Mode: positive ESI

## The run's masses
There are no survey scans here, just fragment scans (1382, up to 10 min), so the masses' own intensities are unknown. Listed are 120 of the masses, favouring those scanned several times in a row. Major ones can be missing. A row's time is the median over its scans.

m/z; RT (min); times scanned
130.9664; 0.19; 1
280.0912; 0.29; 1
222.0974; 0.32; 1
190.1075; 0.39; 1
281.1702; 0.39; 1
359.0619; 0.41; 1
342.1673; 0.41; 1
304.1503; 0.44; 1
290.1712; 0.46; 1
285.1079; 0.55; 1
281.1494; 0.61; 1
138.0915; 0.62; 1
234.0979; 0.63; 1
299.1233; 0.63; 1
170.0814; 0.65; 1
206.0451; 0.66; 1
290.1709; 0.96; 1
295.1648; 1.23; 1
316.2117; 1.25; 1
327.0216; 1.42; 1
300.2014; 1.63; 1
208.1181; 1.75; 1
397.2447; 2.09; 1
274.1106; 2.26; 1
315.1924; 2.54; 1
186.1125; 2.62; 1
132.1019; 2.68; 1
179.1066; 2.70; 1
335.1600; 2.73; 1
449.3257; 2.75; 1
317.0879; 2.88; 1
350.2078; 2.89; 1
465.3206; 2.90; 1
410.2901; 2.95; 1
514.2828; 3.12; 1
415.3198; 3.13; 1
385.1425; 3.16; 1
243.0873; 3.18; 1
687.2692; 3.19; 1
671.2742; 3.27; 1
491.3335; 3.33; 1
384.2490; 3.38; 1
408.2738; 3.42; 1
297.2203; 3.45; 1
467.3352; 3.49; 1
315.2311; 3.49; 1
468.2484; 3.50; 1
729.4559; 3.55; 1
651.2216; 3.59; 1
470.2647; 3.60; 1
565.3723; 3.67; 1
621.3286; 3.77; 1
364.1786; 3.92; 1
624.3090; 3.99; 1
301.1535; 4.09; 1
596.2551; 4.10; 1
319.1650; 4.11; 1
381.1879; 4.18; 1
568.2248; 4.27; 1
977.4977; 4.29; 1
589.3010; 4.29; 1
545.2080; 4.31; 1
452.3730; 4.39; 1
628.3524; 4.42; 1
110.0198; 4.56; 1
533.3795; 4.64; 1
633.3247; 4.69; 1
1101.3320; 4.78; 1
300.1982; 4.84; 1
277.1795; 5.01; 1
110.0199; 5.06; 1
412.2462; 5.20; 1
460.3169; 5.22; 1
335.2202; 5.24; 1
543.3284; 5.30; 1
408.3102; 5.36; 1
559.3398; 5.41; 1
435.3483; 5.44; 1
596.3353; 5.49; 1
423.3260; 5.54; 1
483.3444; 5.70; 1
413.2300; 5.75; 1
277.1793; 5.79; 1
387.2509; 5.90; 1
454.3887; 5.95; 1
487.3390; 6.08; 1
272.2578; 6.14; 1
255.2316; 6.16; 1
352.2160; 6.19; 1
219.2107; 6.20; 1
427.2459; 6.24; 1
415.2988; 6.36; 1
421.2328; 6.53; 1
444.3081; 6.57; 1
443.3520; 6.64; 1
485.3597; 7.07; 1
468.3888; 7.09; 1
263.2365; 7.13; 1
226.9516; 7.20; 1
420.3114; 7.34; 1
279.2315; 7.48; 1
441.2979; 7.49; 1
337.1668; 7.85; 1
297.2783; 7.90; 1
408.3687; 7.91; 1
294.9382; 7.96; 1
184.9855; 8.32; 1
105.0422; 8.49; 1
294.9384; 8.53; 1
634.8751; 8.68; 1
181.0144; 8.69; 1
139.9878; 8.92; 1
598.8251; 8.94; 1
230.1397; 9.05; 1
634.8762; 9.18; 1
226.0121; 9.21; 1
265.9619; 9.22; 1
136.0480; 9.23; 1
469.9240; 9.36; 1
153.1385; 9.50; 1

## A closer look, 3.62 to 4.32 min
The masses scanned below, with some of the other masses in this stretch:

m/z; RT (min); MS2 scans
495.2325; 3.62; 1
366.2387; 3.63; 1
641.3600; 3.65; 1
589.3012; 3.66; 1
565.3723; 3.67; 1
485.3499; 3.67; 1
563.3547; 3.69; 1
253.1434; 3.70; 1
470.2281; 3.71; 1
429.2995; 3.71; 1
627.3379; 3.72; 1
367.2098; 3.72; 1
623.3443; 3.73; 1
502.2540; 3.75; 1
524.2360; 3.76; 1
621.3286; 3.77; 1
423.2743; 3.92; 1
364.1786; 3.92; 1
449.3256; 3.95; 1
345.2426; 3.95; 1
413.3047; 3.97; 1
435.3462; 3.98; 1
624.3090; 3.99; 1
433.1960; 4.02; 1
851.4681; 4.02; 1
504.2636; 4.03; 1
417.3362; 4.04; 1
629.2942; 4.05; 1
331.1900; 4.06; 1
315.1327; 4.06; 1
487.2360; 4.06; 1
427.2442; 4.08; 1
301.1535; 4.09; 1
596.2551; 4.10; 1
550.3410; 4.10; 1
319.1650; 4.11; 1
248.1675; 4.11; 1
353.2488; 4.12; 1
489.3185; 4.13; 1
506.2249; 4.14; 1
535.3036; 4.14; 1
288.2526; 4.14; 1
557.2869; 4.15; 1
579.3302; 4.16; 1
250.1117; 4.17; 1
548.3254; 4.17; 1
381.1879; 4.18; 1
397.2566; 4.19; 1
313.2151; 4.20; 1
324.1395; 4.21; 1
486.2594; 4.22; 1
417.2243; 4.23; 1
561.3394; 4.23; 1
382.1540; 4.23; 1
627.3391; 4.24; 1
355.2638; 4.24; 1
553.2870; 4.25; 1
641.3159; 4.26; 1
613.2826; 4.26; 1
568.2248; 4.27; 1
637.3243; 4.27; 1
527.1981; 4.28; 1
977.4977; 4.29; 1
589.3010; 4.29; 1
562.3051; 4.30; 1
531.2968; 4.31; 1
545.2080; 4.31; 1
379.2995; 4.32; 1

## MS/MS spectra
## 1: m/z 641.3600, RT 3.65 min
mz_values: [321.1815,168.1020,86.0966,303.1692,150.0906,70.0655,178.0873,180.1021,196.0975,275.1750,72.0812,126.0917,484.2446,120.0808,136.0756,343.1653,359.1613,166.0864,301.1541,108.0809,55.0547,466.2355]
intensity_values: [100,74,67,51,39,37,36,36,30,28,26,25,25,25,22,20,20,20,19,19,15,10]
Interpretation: The ion at 321.1815 would be the monomer if this is a proton-bound dimer. Fragments with one fitting formula: 126.0917 C7H12NO+, 120.0808 C8H10N+, 108.0809 C7H10N+, 86.0966 C5H12N+, 72.0812 C4H10N+, 70.0655 C4H8N+, 55.0547 C4H7+. Often a marker: 120.0808 (phenylalanine immonium), 86.0966 (leucine or isoleucine immonium), 70.0655 (proline immonium); isomers are possible.

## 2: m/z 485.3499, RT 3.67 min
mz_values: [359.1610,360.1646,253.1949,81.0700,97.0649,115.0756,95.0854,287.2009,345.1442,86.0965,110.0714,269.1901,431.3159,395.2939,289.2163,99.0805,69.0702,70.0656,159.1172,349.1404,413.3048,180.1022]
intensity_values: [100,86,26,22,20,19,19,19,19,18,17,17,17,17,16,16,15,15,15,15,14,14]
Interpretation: Fragments with one fitting formula: 159.1172 C12H15+, 115.0756 C6H11O2+, 99.0805 C6H11O+, 97.0649 C6H9O+, 95.0854 C7H11+, 86.0965 C5H12N+, 81.0700 C6H9+, 70.0656 C4H8N+, 69.0702 C5H9+. Often a marker: 86.0965 (leucine or isoleucine immonium); isomers are possible.

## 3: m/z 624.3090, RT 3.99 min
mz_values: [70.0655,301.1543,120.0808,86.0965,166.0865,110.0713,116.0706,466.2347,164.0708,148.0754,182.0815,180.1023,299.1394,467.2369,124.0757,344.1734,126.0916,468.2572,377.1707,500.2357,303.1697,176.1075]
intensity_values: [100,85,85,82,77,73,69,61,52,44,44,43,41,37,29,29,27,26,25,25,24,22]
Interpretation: Fragments with one fitting formula: 126.0916 C7H12NO+, 120.0808 C8H10N+, 116.0706 C5H10NO2+, 110.0713 C5H8N3+, 86.0965 C5H12N+, 70.0655 C4H8N+. Often a marker: 120.0808 (phenylalanine immonium), 110.0713 (histidine immonium), 86.0965 (leucine or isoleucine immonium); isomers are possible.

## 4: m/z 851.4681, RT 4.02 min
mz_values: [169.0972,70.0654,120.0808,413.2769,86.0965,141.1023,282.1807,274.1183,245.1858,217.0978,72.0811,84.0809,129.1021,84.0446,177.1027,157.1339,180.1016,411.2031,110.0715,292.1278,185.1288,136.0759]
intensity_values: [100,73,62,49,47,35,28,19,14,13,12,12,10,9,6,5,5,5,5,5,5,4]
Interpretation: Ion formula C43H63N8O10+; adduct and structure open.
Peak formulas, by exact mass:
70.0654: C4H8N+
72.0811: C4H10N+
84.0446: C4H6NO+
84.0809: C5H10N+
86.0965: C5H12N+
110.0715: C5H8N3+
120.0808: C8H10N+
129.1021: C6H13N2O+
136.0759: C8H10NO+
141.1023: C7H13N2O+
157.1339: C8H17N2O+
169.0972: C8H13N2O2+
177.1027: C10H13N2O+
180.1016: C10H14NO2+
185.1288: C9H17N2O2+
217.0978: C12H13N2O2+
245.1858: C12H25N2O3+
274.1183: C14H16N3O3+
282.1807: C14H24N3O3+

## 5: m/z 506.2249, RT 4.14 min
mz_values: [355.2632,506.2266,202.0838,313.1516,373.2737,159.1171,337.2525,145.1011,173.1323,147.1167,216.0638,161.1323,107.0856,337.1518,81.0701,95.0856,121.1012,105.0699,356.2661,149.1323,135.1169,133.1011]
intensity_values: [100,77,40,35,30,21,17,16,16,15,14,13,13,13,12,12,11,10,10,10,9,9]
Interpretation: Likely formula C26H33N3O6 ([M+Na]+, ion C26H33N3NaO6+).
Peak formulas, by exact mass:
81.0701: C6H9+
95.0856: C7H11+
105.0699: C8H9+
107.0856: C8H11+
121.1012: C9H13+
133.1011: C10H13+
135.1169: C10H15+
145.1011: C11H13+
147.1167: C11H15+
149.1323: C11H17+
159.1171: C12H15+
161.1323: C12H17+
173.1323: C13H17+
202.0838: C10H13NNaO2+
216.0638: C10H11NNaO3+
313.1516: C16H22N2NaO3+ (loss of C10H11NO3)
337.1518: C18H22N2NaO3+ (loss of C8H11NO3)
337.2525: C24H33O+ (loss of C2N3NaO5)
506.2266: C26H33N3NaO6+ (precursor)

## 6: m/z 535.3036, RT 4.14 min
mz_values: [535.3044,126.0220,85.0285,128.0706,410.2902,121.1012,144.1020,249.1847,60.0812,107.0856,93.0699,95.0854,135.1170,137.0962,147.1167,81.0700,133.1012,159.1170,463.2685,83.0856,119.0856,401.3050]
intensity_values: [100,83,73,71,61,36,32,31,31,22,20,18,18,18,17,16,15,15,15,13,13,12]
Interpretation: Likely formula C25H46N2O8S ([M+H]+, ion C25H47N2O8S+).
Peak formulas, by exact mass:
60.0812: C3H10N+
81.0700: C6H9+
83.0856: C6H11+
85.0285: C4H5O2+
93.0699: C7H9+
95.0854: C7H11+
107.0856: C8H11+
119.0856: C9H11+
121.1012: C9H13+
126.0220: C2H8NO3S+
128.0706: C6H10NO2+
133.1012: C10H13+
135.1170: C10H15+
137.0962: C9H13O+
144.1020: C7H14NO2+
147.1167: C11H15+
159.1170: C12H15+
249.1847: C16H25O2+
410.2902: C23H40NO5+ (loss of C2H7NO3S)
535.3044: C25H47N2O8S+ (precursor)
Structure candidates for C25H46N2O8S [M+H]+, most likely first:
18% C[N+](C)(C)CC(CC(=O)[O-])OC(=O)CCCCCCCC=CCCCCCC(=O)NCCS(=O)(=O)O (in silico)
82% not listed

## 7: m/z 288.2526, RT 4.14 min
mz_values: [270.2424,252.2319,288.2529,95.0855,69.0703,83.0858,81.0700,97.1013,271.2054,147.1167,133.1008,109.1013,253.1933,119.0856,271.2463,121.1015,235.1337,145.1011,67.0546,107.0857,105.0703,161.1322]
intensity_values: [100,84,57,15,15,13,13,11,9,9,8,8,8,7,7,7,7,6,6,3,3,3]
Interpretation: A weak lead: SPB 16:1;O3, C16H33NO3, [M+H]+.
Peak formulas, by exact mass:
67.0546: C5H7+
69.0703: C5H9+
81.0700: C6H9+
83.0858: C6H11+
95.0855: C7H11+
97.1013: C7H13+ (loss of C9H21NO3)
109.1013: C8H13+
119.0856: C9H11+
121.1015: C9H13+
133.1008: C10H13+
145.1011: C11H13+
147.1167: C11H15+
252.2319: C16H30NO+ (loss of 2 H2O)
270.2424: C16H32NO2+ (loss of H2O)
288.2529: C16H34NO3+ (precursor)

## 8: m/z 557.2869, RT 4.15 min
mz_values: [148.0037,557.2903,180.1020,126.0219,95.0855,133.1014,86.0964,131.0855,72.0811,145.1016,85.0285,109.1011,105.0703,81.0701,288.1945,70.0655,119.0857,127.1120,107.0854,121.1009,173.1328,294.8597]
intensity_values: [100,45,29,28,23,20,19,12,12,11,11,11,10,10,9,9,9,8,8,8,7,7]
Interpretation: Elutes with scan 6, and the two masses fit one molecule, C25H46N2O8S, as [M+H]+ there and [M+Na]+ here. The ion is then C25H46N2NaO8S+.
Peak formulas, by exact mass:
70.0655: C4H8N+
72.0811: C4H10N+
81.0701: C6H9+
85.0285: C4H5O2+
86.0964: C5H12N+
95.0855: C7H11+
105.0703: C8H9+
107.0854: C8H11+
109.1011: C8H13+
119.0857: C9H11+
121.1009: C9H13+
126.0219: C2H8NO3S+
127.1120: C8H15O+
131.0855: C10H11+
133.1014: C10H13+
145.1016: C11H13+
173.1328: C13H17+
180.1020: C10H14NO2+
557.2903: C25H46N2NaO8S+ (precursor)

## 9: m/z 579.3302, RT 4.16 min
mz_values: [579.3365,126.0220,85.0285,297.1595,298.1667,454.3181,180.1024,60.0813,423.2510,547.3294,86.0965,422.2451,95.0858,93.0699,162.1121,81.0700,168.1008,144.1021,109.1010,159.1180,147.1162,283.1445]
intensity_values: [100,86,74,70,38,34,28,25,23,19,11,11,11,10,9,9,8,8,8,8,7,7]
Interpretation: Fragments with one fitting formula: 147.1162 C11H15+, 144.1021 C7H14NO2+, 109.1010 C8H13+, 95.0858 C7H11+, 93.0699 C7H9+, 86.0965 C5H12N+, 85.0285 C4H5O2+, 81.0700 C6H9+, 60.0813 C3H10N+. Often a marker: 85.0285 (the acylcarnitine marker); isomers are possible.

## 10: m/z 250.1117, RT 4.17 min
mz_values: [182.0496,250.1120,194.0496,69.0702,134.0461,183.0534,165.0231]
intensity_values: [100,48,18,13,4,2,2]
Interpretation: Ion formula C11H16N5S+; adduct and structure open.
Peak formulas, by exact mass:
69.0702: C5H9+ (loss of C6H7N5S)
134.0461: C5H4N5+ (loss of C6H12S)
182.0496: C6H8N5S+ (loss of C5H8)
194.0496: C7H8N5S+ (loss of C4H8)
250.1120: C11H16N5S+ (precursor)

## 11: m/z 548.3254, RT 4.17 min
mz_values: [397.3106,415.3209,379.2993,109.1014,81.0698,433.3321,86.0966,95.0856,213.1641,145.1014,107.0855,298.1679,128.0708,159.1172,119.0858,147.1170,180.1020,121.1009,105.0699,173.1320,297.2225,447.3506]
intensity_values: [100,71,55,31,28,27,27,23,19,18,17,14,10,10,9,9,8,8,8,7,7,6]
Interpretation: Ion formula probably C27H50NO8S+.

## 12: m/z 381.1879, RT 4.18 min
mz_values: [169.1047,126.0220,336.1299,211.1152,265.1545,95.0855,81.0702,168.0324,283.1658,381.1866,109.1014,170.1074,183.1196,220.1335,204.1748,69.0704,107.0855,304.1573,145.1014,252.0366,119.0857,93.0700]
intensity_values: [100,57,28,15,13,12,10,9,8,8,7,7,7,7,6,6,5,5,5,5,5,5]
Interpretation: Mass differences fit C2H7N to 336.1299. Fragments with one fitting formula: 145.1014 C11H13+, 109.1014 C8H13+, 107.0855 C8H11+, 95.0855 C7H11+, 81.0702 C6H9+, 69.0704 C5H9+. Tentative formulas, best first: C16H33N2O4S2+ 0.17.

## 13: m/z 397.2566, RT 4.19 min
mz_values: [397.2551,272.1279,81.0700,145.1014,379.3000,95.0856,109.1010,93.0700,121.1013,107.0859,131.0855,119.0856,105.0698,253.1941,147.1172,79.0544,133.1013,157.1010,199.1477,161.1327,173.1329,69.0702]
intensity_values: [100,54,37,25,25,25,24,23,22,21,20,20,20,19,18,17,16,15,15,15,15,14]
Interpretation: Ion formula probably C20H38NaO6+. Another ion of the same compound would help confirm this.
Peak formulas, by exact mass:
69.0702: C5H9+
79.0544: C6H7+
81.0700: C6H9+
93.0700: C7H9+
95.0856: C7H11+
105.0698: C8H9+
107.0859: C8H11+
109.1010: C8H13+
119.0856: C9H11+
121.1013: C9H13+
131.0855: C10H11+
133.1013: C10H13+
145.1014: C11H13+
147.1172: C11H15+
157.1010: C12H13+
161.1327: C12H17+
173.1329: C13H17+
199.1477: C15H19+
397.2551: C20H38NaO6+ (precursor)

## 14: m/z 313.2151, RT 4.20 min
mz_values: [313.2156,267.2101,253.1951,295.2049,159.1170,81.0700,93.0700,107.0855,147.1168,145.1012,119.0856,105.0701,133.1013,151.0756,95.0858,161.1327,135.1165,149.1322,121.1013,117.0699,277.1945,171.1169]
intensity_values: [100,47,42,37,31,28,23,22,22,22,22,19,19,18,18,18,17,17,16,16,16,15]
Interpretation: Ion formula C21H29O2+; adduct and structure open.
Peak formulas, by exact mass:
81.0700: C6H9+
93.0700: C7H9+
95.0858: C7H11+
105.0701: C8H9+
107.0855: C8H11+
117.0699: C9H9+ (loss of C12H20O2)
119.0856: C9H11+ (loss of C12H18O2)
121.1013: C9H13+ (loss of C12H16O2)
133.1013: C10H13+ (loss of C11H16O2)
135.1165: C10H15+ (loss of C11H14O2)
145.1012: C11H13+ (loss of C10H16O2)
147.1168: C11H15+ (loss of C10H14O2)
149.1322: C11H17+ (loss of C10H12O2)
151.0756: C9H11O2+ (loss of C12H18)
159.1170: C12H15+ (loss of C9H14O2)
161.1327: C12H17+ (loss of C9H12O2)
171.1169: C13H15+ (loss of C8H14O2)
253.1951: C19H25+ (loss of C2H4O2)
267.2101: C20H27+ (loss of CH2O2)
277.1945: C21H25+ (loss of 2 H2O)
295.2049: C21H27O+ (loss of H2O)
313.2156: C21H29O2+ (precursor)

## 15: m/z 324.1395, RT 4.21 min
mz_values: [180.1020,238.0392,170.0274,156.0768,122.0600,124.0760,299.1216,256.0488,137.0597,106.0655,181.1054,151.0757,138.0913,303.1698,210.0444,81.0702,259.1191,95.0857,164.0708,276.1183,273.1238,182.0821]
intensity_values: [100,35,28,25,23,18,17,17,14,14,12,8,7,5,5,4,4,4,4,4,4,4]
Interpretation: Fragments with one fitting formula: 156.0768 C6H10N3O2+, 124.0760 C7H10NO+, 106.0655 C7H8N+.

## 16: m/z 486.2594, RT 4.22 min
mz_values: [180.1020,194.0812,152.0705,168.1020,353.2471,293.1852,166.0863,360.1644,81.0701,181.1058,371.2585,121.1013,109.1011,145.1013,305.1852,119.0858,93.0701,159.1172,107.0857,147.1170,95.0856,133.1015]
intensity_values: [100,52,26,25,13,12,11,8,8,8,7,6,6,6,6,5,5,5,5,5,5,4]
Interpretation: Likely formula C26H35N3O6 ([M+H]+, ion C26H36N3O6+).
Peak formulas, by exact mass:
81.0701: C6H9+
93.0701: C7H9+
95.0856: C7H11+
107.0857: C8H11+
109.1011: C8H13+
119.0858: C9H11+
121.1013: C9H13+
133.1015: C10H13+
145.1013: C11H13+
147.1170: C11H15+
152.0705: C8H10NO2+
159.1172: C12H15+
166.0863: C9H12NO2+
168.1020: C9H14NO2+
180.1020: C10H14NO2+
194.0812: C10H12NO3+
293.1852: C16H25N2O3+ (loss of C10H11NO3)
305.1852: C17H25N2O3+ (loss of C9H11NO3)
353.2471: C24H33O2+ (loss of C2H3N3O4)
371.2585: C24H35O3+ (loss of C2HN3O3)
Structure candidates for C26H35N3O6 [M+H]+, most likely first:
12% CCC1C(=O)NC(Cc2[nH]c(Cc3[nH]c(C=O)c(C)c3CCC(=O)O)c(CCC(=O)O)c2C)C1C (in silico)
88% not listed

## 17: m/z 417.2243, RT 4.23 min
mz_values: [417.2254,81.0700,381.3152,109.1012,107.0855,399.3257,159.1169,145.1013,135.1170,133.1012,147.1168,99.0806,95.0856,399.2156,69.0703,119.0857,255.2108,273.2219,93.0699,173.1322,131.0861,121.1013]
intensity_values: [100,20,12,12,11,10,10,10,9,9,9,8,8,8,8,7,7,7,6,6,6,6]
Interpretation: Likely formula C22H34O6 ([M+Na]+, ion C22H34NaO6+).
Peak formulas, by exact mass:
69.0703: C5H9+
81.0700: C6H9+
93.0699: C7H9+
95.0856: C7H11+
99.0806: C6H11O+
107.0855: C8H11+
109.1012: C8H13+
119.0857: C9H11+
121.1013: C9H13+
131.0861: C10H11+
133.1012: C10H13+
135.1170: C10H15+
145.1013: C11H13+
147.1168: C11H15+
159.1169: C12H15+
173.1322: C13H17+
255.2108: C19H27+ (loss of C3H7NaO6)
273.2219: C19H29O+ (loss of C3H5NaO5)
399.2156: C22H32NaO5+ (loss of H2O)
417.2254: C22H34NaO6+ (precursor)

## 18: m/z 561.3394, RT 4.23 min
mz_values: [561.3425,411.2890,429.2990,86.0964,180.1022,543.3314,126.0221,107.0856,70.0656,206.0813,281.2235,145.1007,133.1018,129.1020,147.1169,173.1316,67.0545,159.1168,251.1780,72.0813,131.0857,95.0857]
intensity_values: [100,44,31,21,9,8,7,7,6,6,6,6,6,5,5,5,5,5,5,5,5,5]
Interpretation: Mass differences fit C5H8O4 to 429.2990. Fragments with one fitting formula: 159.1168 C12H15+, 147.1169 C11H15+, 145.1007 C11H13+, 133.1018 C10H13+, 131.0857 C10H11+, 107.0856 C8H11+, 95.0857 C7H11+, 86.0964 C5H12N+, 72.0813 C4H10N+, 70.0656 C4H8N+, 67.0545 C5H7+. Often a marker: 86.0964 (leucine or isoleucine immonium); isomers are possible.

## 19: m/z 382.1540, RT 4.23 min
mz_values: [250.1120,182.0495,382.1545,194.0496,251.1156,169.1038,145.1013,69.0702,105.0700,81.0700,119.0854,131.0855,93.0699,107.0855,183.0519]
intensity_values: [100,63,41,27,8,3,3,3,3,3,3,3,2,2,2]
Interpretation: Likely CSc1nc(NCC=C(C)C)c2ncn(C3OC(CO)C(O)C3O)c2n1 (C16H23N5O4S, [M+H]+).
Peak formulas, by exact mass:
182.0495: C6H8N5S+
194.0496: C7H8N5S+ (loss of C9H16O4)
250.1120: C11H16N5S+ from *n1cnc2c(NCC=C(C)C)nc(SC)nc21
382.1545: C16H24N5O4S+ (precursor)
Structure candidates for C16H23N5O4S [M+H]+, most likely first:
74% CSc1nc(NCC=C(C)C)c2ncn(C3OC(CO)C(O)C3O)c2n1
26% not listed

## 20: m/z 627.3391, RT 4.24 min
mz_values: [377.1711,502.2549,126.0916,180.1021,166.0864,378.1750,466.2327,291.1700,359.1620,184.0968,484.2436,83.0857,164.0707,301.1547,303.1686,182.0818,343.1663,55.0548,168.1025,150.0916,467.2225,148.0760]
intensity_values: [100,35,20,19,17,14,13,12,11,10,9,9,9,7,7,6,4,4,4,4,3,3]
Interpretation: Likely formula C33H46N4O8 ([M+H]+, ion C33H47N4O8+). Likely class: Tetrapyrroles and derivatives.
Peak formulas, by exact mass:
83.0857: C6H11+
126.0916: C7H12NO+
164.0707: C9H10NO2+
166.0864: C9H12NO2+
180.1021: C10H14NO2+
182.0818: C9H12NO3+
184.0968: C9H14NO3+
291.1700: C16H23N2O3+
301.1547: C17H21N2O3+
359.1620: C19H23N2O5+
377.1711: C19H25N2O6+
466.2327: C26H32N3O5+ (loss of C7H15NO3)
484.2436: C26H34N3O6+ (loss of C7H13NO2)
502.2549: C26H36N3O7+ (loss of C7H11NO)

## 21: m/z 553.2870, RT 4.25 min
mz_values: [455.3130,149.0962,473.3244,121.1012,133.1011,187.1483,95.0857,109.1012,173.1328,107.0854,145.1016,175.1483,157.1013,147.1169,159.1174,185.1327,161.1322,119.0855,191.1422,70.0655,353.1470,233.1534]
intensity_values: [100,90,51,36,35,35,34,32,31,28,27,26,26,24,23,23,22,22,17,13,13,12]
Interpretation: Fragments with one fitting formula: 173.1328 C13H17+, 161.1322 C12H17+, 159.1174 C12H15+, 157.1013 C12H13+, 149.0962 C10H13O+, 147.1169 C11H15+, 145.1016 C11H13+, 133.1011 C10H13+, 121.1012 C9H13+, 119.0855 C9H11+, 109.1012 C8H13+, 107.0854 C8H11+, 95.0857 C7H11+, 70.0655 C4H8N+.

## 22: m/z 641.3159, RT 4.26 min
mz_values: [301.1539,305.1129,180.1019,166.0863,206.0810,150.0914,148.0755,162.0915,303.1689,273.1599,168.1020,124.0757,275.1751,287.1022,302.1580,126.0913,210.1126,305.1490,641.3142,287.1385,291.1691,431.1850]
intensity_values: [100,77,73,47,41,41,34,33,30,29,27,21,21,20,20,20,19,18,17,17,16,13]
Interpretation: Fragments with one fitting formula: 150.0914 C9H12NO+.

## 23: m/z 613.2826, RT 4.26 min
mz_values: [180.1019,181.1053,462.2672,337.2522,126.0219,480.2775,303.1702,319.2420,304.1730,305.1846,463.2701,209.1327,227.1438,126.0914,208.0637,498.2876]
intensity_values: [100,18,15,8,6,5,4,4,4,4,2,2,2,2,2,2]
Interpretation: Tentatively 3-Sulfocholyltaurine, CC(CCC(=O)NCCS(=O)(=O)O)C1CCC2C3C(O)CC4CC(OS(=O)(=O)O)CCC4(C)C3CC(O)C12C or a related isomer (C26H45NO10S2, [M+NH4]+). Likely class: Steroids and steroid derivatives.
Peak formulas, by exact mass:
126.0219: C2H8NO3S+
180.1019: C10H14NO2+
Structure candidates for C26H45NO10S2 [M+NH4]+, most likely first:
13% 3-Sulfocholyltaurine, CC(CCC(=O)NCCS(=O)(=O)O)C1CCC2C3C(O)CC4CC(OS(=O)(=O)O)CCC4(C)C3CC(O)C12C
6% CC(CCC(=O)NCCS(=O)(=O)O)C1CCC2C3C(OS(=O)(=O)O)CC4CC(O)CCC4(C)C3CC(O)C12C
4% CC(CCC(=O)NCCS(=O)(=O)O)C1CCC2C3C(OS(=O)(=O)O)C(O)C4CC(O)CCC4(C)C3CCC12C
77% not listed

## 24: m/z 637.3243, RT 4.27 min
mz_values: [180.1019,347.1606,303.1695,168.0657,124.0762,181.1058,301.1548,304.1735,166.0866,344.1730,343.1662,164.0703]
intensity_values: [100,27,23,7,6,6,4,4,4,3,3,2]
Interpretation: Fragments with one fitting formula: 168.0657 C8H10NO3+, 124.0762 C7H10NO+.

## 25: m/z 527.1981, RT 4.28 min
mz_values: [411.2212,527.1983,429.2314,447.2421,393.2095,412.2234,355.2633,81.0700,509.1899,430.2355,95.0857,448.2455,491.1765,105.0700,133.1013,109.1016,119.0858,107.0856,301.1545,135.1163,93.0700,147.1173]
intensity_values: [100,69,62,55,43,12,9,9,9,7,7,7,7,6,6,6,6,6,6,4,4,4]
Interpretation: Mass differences fit SO3 to 447.2421. Fragments with one fitting formula: 133.1013 C10H13+, 119.0858 C9H11+, 109.1016 C8H13+, 107.0856 C8H11+, 105.0700 C8H9+, 95.0857 C7H11+, 81.0700 C6H9+.

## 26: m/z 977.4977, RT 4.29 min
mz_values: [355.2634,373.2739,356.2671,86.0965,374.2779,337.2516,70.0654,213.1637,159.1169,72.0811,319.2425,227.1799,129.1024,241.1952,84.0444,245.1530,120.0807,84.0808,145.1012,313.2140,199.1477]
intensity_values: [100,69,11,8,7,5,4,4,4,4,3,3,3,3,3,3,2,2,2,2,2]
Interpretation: Ion formula C48H81O16S2+; adduct and structure open.
Peak formulas, by exact mass:
337.2516: C24H33O+
355.2634: C24H35O2+
373.2739: C24H37O3+
Structure candidates for C24H40O8S [2M+H]+, most likely first:
13% Cholic acid 3-sulfate, CC(CCC(=O)O)C1CCC2C3C(O)CC4CC(OS(=O)(=O)O)CCC4(C)C3CC(O)C12C
87% not listed

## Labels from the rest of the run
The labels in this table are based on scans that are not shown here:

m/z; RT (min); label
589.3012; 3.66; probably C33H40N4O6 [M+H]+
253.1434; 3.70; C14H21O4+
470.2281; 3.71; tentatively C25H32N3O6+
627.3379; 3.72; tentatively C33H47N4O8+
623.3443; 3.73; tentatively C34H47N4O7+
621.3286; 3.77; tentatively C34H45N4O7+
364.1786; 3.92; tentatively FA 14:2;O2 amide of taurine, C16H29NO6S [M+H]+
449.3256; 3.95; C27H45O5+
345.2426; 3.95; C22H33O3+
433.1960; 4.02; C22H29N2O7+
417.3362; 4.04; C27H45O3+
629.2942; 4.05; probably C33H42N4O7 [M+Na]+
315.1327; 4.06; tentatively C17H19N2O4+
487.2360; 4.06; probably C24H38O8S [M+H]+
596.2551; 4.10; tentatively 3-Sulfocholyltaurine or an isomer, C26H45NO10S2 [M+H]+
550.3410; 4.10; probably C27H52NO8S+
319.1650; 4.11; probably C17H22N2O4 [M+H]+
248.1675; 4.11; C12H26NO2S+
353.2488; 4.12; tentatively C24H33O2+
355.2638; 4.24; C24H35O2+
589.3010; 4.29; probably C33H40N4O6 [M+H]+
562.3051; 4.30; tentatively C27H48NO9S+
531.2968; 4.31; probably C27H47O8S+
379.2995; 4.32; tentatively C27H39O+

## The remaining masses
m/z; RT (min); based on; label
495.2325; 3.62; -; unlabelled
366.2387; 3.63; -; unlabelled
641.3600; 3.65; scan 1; unlabelled
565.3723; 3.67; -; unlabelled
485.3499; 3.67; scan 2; unlabelled
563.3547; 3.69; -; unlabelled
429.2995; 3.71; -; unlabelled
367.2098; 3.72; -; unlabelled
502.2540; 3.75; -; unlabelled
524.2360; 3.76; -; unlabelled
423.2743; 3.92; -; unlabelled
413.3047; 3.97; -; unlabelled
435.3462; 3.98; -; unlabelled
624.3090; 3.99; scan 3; unlabelled
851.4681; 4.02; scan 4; C43H63N8O10+
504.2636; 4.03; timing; probably [M+NH4]+ of the molecule that gives 487.2360 (C24H38O8S)
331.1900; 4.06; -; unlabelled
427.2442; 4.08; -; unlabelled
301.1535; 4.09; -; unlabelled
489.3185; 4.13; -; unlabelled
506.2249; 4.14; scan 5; probably C26H33N3O6 [M+Na]+
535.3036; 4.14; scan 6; probably C25H46N2O8S [M+H]+
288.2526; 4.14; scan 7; tentatively SPB 16:1;O3, C16H33NO3 [M+H]+
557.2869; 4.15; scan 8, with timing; probably [M+Na]+ of the molecule that gives 535.3036 (C25H46N2O8S)
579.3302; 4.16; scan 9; unlabelled
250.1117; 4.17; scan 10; C11H16N5S+
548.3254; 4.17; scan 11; tentatively C27H50NO8S+
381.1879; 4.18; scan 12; unlabelled
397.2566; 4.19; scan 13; tentatively C20H38NaO6+
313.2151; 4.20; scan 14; C21H29O2+
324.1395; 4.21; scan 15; unlabelled
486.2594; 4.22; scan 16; probably C26H35N3O6 [M+H]+
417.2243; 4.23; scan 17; probably C22H34O6 [M+Na]+
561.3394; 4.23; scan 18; unlabelled
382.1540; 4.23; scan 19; likely CSc1nc(NCC=C(C)C)c2ncn(C3OC(CO)C(O)C3O)c2n1, C16H23N5O4S [M+H]+
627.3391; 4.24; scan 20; probably C33H46N4O8 [M+H]+
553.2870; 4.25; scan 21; unlabelled
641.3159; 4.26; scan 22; unlabelled
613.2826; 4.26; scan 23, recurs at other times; tentatively 3-Sulfocholyltaurine or an isomer, C26H45NO10S2 [M+NH4]+ (perhaps background, or a peak's tail)
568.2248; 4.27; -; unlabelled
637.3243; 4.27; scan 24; unlabelled
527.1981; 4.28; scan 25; unlabelled
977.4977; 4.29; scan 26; C48H81O16S2+
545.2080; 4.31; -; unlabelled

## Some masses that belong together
- At 4.06 min, 2 masses probably come from one molecule, C24H38O8S: 487.2360 [M+H]+ and 504.2636 [M+NH4]+.
- At 4.14 min, 2 masses probably come from one molecule, C25H46N2O8S: 535.3036 [M+H]+ and 557.2869 [M+Na]+.